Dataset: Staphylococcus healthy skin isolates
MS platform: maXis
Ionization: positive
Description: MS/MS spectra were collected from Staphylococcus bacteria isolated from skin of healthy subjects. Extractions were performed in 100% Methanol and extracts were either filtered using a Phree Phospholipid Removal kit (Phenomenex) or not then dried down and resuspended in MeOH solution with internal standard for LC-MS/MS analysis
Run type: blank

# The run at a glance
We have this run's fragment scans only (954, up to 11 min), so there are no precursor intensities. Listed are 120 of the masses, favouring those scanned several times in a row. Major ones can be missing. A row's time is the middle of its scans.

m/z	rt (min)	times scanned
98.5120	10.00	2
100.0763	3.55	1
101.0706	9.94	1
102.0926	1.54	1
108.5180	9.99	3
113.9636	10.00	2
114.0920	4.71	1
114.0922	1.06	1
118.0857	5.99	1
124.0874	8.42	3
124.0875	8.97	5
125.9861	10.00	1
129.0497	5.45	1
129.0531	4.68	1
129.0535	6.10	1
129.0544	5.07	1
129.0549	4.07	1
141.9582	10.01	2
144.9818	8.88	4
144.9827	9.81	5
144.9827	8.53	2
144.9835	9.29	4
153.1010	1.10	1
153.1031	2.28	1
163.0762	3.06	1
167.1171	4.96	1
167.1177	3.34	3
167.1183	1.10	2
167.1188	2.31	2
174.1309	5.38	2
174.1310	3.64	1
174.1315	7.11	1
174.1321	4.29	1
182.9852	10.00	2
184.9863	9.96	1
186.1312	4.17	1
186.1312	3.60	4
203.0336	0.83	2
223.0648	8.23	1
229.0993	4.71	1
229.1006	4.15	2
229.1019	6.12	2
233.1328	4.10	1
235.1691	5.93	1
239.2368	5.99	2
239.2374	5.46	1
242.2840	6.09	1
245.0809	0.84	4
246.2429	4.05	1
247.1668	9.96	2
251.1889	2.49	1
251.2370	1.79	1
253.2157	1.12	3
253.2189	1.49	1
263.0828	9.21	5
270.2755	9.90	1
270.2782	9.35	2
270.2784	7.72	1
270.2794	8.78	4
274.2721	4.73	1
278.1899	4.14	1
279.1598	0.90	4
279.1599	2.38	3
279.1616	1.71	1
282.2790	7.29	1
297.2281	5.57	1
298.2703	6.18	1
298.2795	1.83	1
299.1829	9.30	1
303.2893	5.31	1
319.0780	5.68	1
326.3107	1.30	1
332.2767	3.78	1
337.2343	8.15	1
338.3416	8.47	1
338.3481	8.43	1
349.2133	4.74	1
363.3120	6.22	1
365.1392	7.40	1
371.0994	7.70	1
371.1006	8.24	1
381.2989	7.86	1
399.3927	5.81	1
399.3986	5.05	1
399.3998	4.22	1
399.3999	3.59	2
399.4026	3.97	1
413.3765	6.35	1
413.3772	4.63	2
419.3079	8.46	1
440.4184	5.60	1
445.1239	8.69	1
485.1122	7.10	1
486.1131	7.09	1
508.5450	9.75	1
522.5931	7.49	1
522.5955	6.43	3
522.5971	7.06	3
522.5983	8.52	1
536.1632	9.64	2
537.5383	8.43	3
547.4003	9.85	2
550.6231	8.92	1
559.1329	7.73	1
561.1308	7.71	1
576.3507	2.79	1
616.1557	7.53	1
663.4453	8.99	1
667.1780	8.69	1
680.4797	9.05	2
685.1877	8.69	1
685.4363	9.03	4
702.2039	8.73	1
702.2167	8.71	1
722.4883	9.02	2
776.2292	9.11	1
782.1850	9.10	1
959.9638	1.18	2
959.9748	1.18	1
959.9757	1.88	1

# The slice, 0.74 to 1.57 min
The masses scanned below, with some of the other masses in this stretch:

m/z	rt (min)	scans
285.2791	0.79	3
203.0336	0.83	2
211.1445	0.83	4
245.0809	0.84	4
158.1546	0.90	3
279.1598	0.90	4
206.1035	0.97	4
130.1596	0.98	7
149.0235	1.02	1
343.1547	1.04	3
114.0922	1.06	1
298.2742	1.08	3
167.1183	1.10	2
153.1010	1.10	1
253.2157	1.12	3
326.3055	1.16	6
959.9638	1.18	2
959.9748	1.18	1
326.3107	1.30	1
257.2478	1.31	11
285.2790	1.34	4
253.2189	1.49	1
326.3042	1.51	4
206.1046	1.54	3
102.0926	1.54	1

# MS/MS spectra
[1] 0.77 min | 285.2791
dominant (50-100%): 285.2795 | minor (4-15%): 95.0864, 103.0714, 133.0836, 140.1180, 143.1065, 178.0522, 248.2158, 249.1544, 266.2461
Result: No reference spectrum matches. No confident formula.

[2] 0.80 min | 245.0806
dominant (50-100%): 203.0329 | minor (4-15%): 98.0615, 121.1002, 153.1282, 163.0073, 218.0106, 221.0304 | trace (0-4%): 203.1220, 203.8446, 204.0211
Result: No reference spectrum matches. No confident formula. Neutral losses: C3H6 to 203.0329. Small ions: 98.0615 C5H8NO+.

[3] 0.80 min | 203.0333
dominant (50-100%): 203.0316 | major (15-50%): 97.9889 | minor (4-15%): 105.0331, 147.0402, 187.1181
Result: Best ion formula, uncertain: C11H7O4+.

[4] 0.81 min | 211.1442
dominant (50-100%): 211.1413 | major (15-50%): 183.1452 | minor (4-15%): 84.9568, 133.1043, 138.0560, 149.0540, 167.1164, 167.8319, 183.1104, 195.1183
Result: Best ion formula, uncertain: C11H19N2O2+. This scan alone may not settle the call.

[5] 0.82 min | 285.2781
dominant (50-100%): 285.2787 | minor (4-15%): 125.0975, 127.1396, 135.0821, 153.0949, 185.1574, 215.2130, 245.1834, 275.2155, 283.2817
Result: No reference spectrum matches. No confident formula.

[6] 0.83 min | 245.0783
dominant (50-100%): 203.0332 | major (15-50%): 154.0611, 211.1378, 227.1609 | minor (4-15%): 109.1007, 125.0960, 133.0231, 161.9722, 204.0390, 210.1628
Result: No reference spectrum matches. Formula candidates: C14H13O4+ 0.32. Neutral losses: C3H6 to 203.0332.

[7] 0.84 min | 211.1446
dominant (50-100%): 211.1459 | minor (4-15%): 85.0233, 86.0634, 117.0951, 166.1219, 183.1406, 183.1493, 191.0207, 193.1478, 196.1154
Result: Best ion formula, uncertain: C11H19N2O2+. This scan alone may not settle the call.

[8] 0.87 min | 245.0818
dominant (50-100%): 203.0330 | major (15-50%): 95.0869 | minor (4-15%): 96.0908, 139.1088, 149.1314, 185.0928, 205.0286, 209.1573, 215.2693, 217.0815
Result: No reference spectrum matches. Formula candidates: C14H13O4+ 0.33. Small ions: 95.0869 C7H11+.

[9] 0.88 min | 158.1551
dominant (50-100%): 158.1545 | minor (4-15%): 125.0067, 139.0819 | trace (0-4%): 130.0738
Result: Best ion formula, uncertain: C9H20NO+. Possibly formed in the source.

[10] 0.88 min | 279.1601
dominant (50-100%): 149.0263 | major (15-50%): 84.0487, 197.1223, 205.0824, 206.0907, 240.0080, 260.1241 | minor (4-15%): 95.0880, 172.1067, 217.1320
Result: Best ion formula, uncertain: C16H23O4+. Some main peaks are unassigned, so the spectrum may be mixed.

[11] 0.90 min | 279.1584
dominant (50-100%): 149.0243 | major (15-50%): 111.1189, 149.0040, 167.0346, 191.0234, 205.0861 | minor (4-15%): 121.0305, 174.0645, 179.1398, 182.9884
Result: Tentatively Dibutyl phthalate, CCCCOC(=O)c1ccccc1C(=O)OCCCC or a related isomer (C16H22O4, [M+H]+). Class: Benzene and substituted derivatives.
Peak assignments: 205.0861 C12H13O3+ loss of C4H10O; 167.0346 C8H7O4+ loss of C8H16; 149.0243 C8H5O3+ loss of C8H18O
Candidates for C16H22O4 [M+H]+, with the chance of each: Dibutyl phthalate, CCCCOC(=O)c1ccccc1C(=O)OCCCC (17%); Diisobutyl phthalate, CC(C)COC(=O)c1ccccc1C(=O)OCC(C)C (6%); Butyl isobutyl phthalate, CCCCOC(=O)c1ccccc1C(=O)OCC(C)C (5%); Octyl hydrogen phthalate, CCCCCCCCOC(=O)c1ccccc1C(=O)O (4%); other (68%)

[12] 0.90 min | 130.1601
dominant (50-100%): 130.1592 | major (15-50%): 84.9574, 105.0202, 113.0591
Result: Best ion formula, uncertain: C8H20N+. This scan alone may not settle the call.

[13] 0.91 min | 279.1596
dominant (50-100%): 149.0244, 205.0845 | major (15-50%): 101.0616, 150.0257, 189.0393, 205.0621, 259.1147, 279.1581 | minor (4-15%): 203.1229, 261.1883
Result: Tentatively Dibutyl phthalate, CCCCOC(=O)c1ccccc1C(=O)OCCCC or a related isomer (C16H22O4, [M+H]+).

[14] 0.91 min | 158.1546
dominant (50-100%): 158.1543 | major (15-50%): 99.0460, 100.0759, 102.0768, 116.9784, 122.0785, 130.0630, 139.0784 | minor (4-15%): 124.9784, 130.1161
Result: Best ion formula, uncertain: C9H20NO+. Possibly formed in the source.

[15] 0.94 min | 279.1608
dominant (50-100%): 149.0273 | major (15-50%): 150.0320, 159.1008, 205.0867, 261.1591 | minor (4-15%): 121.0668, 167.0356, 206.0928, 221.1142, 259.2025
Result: Ion C16H23O4+, likely [M+H]+ of C16H22O4; structure open. Some main peaks are unassigned, so the spectrum may be mixed.

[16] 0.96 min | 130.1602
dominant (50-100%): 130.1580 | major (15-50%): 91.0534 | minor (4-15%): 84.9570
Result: Best ion formula, uncertain: C8H20N+. This scan alone may not settle the call.

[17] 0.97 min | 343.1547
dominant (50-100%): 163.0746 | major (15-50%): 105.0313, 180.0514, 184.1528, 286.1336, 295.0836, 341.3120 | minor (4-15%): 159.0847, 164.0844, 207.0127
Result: Likely Di(propylene glycol) dibenzoate, CC(COCC(C)OC(=O)c1ccccc1)OC(=O)c1ccccc1 (C20H22O5, [M+H]+).

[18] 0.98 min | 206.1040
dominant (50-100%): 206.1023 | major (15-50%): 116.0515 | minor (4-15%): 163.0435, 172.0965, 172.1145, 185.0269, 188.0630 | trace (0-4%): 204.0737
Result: Best ion formula, uncertain: C9H20NS2+.

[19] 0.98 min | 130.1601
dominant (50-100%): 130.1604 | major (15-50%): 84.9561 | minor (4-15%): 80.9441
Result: Best ion formula, uncertain: C8H20N+. This scan alone may not settle the call.

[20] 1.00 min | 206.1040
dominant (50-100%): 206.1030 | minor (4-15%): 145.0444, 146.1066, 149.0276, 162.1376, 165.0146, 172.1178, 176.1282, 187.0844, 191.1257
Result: Best ion formula, uncertain: C9H20NS2+. This scan alone may not settle the call.

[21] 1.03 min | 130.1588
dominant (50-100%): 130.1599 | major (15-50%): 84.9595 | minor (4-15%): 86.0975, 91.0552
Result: Best ion formula, uncertain: C8H20N+.

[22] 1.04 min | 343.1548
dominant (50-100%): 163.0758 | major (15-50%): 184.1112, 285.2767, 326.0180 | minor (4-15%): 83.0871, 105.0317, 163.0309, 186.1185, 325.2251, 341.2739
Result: Likely Di(propylene glycol) dibenzoate, CC(COCC(C)OC(=O)c1ccccc1)OC(=O)c1ccccc1 (C20H22O5, [M+H]+).
Peak assignments: 163.0758 C10H11O2+ (piece *CC(C)OC(=O)c1ccccc1); 105.0317 C7H5O+ benzoyl; 83.0871 C6H11+
Candidates for C20H22O5 [M+H]+, with the chance of each: Di(propylene glycol) dibenzoate, CC(COCC(C)OC(=O)c1ccccc1)OC(=O)c1ccccc1 (83%); other (17%)

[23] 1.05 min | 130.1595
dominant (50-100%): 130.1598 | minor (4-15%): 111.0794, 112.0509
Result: Best ion formula, uncertain: C8H20N+. This scan alone may not settle the call.

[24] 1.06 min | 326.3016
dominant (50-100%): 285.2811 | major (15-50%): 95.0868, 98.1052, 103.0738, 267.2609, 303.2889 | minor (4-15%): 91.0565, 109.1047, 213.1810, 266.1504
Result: Best ion formula, uncertain: C20H40NO2+.
Peak assignments: 285.2811 C18H37O2+ loss of C2H3N; 103.0738 C5H11O2+; 95.0868 C7H11+

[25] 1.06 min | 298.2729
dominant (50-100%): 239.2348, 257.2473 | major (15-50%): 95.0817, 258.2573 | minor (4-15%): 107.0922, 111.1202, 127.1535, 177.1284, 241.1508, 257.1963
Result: Best ion formula, uncertain: C18H36NO2+.
Peak assignments: 257.2473 C16H33O2+ loss of C2H3N; 239.2348 C16H31O+ loss of C2H5NO

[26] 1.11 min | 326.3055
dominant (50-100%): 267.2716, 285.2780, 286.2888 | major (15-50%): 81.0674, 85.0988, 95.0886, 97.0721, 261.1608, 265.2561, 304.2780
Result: Ion formula C20H40NO2+; adduct and structure open. Some main peaks are unassigned, so the spectrum may be mixed.

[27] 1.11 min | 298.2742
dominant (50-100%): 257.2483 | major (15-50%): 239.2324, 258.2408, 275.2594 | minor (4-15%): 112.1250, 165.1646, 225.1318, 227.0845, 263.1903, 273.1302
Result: Best ion formula, uncertain: C18H36NO2+.
Peak assignments: 258.2408 C15H32NO2+ loss of C3H4; 257.2483 C16H33O2+ loss of C2H3N; 165.1646 C12H21+ loss of C6H15NO2

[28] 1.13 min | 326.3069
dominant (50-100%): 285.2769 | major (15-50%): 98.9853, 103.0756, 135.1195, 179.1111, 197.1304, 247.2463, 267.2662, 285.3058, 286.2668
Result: Ion formula C20H40NO2+; adduct and structure open. This scan alone may not settle the call. Some main peaks are unassigned, so the spectrum may be mixed.

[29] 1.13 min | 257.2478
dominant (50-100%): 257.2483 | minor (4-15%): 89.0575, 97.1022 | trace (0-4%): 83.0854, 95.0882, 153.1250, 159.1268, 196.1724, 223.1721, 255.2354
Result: Best ion formula, uncertain: C16H33O2+. Possibly formed in the source.

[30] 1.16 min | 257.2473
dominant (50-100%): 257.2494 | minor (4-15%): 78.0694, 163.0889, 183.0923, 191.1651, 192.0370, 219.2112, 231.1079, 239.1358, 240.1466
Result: Best ion formula, uncertain: C16H33O2+. This scan alone may not settle the call.

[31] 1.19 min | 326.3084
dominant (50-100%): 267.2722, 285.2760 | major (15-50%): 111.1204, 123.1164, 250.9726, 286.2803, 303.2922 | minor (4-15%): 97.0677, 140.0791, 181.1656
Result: Ion formula C20H40NO2+; adduct and structure open. This scan alone may not settle the call. Some main peaks are unassigned, so the spectrum may be mixed.

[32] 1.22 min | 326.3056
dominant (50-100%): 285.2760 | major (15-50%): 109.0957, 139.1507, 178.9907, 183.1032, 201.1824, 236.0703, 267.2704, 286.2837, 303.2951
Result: Best ion formula, uncertain: C20H40NO2+.

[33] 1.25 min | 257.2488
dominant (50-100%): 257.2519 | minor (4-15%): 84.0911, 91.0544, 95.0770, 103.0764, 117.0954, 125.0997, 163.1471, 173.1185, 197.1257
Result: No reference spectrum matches. No confident formula.

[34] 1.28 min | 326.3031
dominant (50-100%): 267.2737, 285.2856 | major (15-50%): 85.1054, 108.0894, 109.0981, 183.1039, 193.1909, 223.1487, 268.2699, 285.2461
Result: Best ion formula, uncertain: C20H40NO2+. Some main peaks are unassigned, so the spectrum may be mixed.

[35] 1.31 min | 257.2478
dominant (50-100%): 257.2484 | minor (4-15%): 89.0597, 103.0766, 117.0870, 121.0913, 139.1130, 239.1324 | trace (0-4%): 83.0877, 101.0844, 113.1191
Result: Best ion formula, uncertain: C16H33O2+.

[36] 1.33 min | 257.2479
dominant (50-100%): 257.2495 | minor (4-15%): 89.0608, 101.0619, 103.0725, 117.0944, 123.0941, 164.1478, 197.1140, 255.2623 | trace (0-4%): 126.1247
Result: Best ion formula, uncertain: C16H33O2+.

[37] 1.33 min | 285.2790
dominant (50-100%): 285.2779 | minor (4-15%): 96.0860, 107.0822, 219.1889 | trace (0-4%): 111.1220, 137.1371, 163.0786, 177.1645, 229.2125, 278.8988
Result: Best ion formula, uncertain: C18H37O2+. Possibly formed in the source.

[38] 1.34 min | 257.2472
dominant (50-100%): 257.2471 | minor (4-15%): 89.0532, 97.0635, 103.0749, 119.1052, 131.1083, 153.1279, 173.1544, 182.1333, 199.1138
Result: Best ion formula, uncertain: C16H33O2+.

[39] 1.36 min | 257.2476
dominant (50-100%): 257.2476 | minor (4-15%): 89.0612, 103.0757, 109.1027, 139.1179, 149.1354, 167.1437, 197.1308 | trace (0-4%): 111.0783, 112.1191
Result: Best ion formula, uncertain: C16H33O2+.

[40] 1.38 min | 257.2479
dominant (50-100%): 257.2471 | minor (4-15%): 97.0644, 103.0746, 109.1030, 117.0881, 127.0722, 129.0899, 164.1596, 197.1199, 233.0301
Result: Best ion formula, uncertain: C16H33O2+.

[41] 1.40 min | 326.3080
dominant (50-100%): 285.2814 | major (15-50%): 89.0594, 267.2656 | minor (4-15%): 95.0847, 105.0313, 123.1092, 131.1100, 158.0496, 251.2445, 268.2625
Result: Best ion formula, uncertain: C20H40NO2+. This scan alone may not settle the call.
Peak assignments: 285.2814 C18H37O2+ loss of C2H3N; 268.2625 C17H34NO+ loss of C3H6O; 267.2656 C18H35O+ loss of C2H5NO; 95.0847 C7H11+

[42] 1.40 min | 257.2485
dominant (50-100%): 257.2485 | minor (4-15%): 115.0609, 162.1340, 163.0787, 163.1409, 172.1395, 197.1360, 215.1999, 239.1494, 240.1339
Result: Best ion formula, uncertain: C16H33O2+. This scan alone may not settle the call.

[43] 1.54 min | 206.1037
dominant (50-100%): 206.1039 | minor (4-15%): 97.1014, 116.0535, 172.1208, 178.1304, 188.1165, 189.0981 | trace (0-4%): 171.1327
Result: Best ion formula, uncertain: C9H20NS2+.

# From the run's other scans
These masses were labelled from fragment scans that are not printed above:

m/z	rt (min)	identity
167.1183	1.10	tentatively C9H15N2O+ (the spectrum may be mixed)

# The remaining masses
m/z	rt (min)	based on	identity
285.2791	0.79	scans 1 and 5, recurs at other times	not assigned (perhaps background, or a peak's tail)
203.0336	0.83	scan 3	tentatively C11H7O4+
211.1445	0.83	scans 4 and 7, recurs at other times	tentatively C11H19N2O2+ (perhaps background, or a peak's tail)
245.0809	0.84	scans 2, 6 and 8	not assigned
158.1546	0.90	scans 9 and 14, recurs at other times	tentatively C9H20NO+ (perhaps background, or a peak's tail)
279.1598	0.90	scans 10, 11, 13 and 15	tentatively Dibutyl phthalate or an isomer, C16H22O4 [M+H]+, usually a lab contaminant
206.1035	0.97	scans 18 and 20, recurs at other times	tentatively C9H20NS2+ (perhaps background, or a peak's tail)
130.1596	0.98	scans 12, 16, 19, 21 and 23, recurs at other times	tentatively C8H20N+ (perhaps background, or a peak's tail)
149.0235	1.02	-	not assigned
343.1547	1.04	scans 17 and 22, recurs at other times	likely Di(propylene glycol) dibenzoate, C20H22O5 [M+H]+, usually a lab contaminant (perhaps background, or a peak's tail)
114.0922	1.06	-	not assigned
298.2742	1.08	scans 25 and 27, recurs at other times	tentatively C18H36NO2+ (perhaps background, or a peak's tail)
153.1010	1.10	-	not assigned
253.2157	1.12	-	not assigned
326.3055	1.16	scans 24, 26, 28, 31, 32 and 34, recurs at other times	tentatively C20H40NO2+ (perhaps background, or a peak's tail)
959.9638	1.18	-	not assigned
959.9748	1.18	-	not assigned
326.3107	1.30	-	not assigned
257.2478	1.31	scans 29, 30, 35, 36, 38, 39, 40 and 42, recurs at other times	tentatively C16H33O2+ (perhaps background, or a peak's tail)
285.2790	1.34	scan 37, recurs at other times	tentatively C18H37O2+ (perhaps background, or a peak's tail)
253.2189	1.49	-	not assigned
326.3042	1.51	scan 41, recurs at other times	tentatively C20H40NO2+ (perhaps background, or a peak's tail)
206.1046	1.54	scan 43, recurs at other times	tentatively C9H20NS2+ (perhaps background, or a peak's tail)
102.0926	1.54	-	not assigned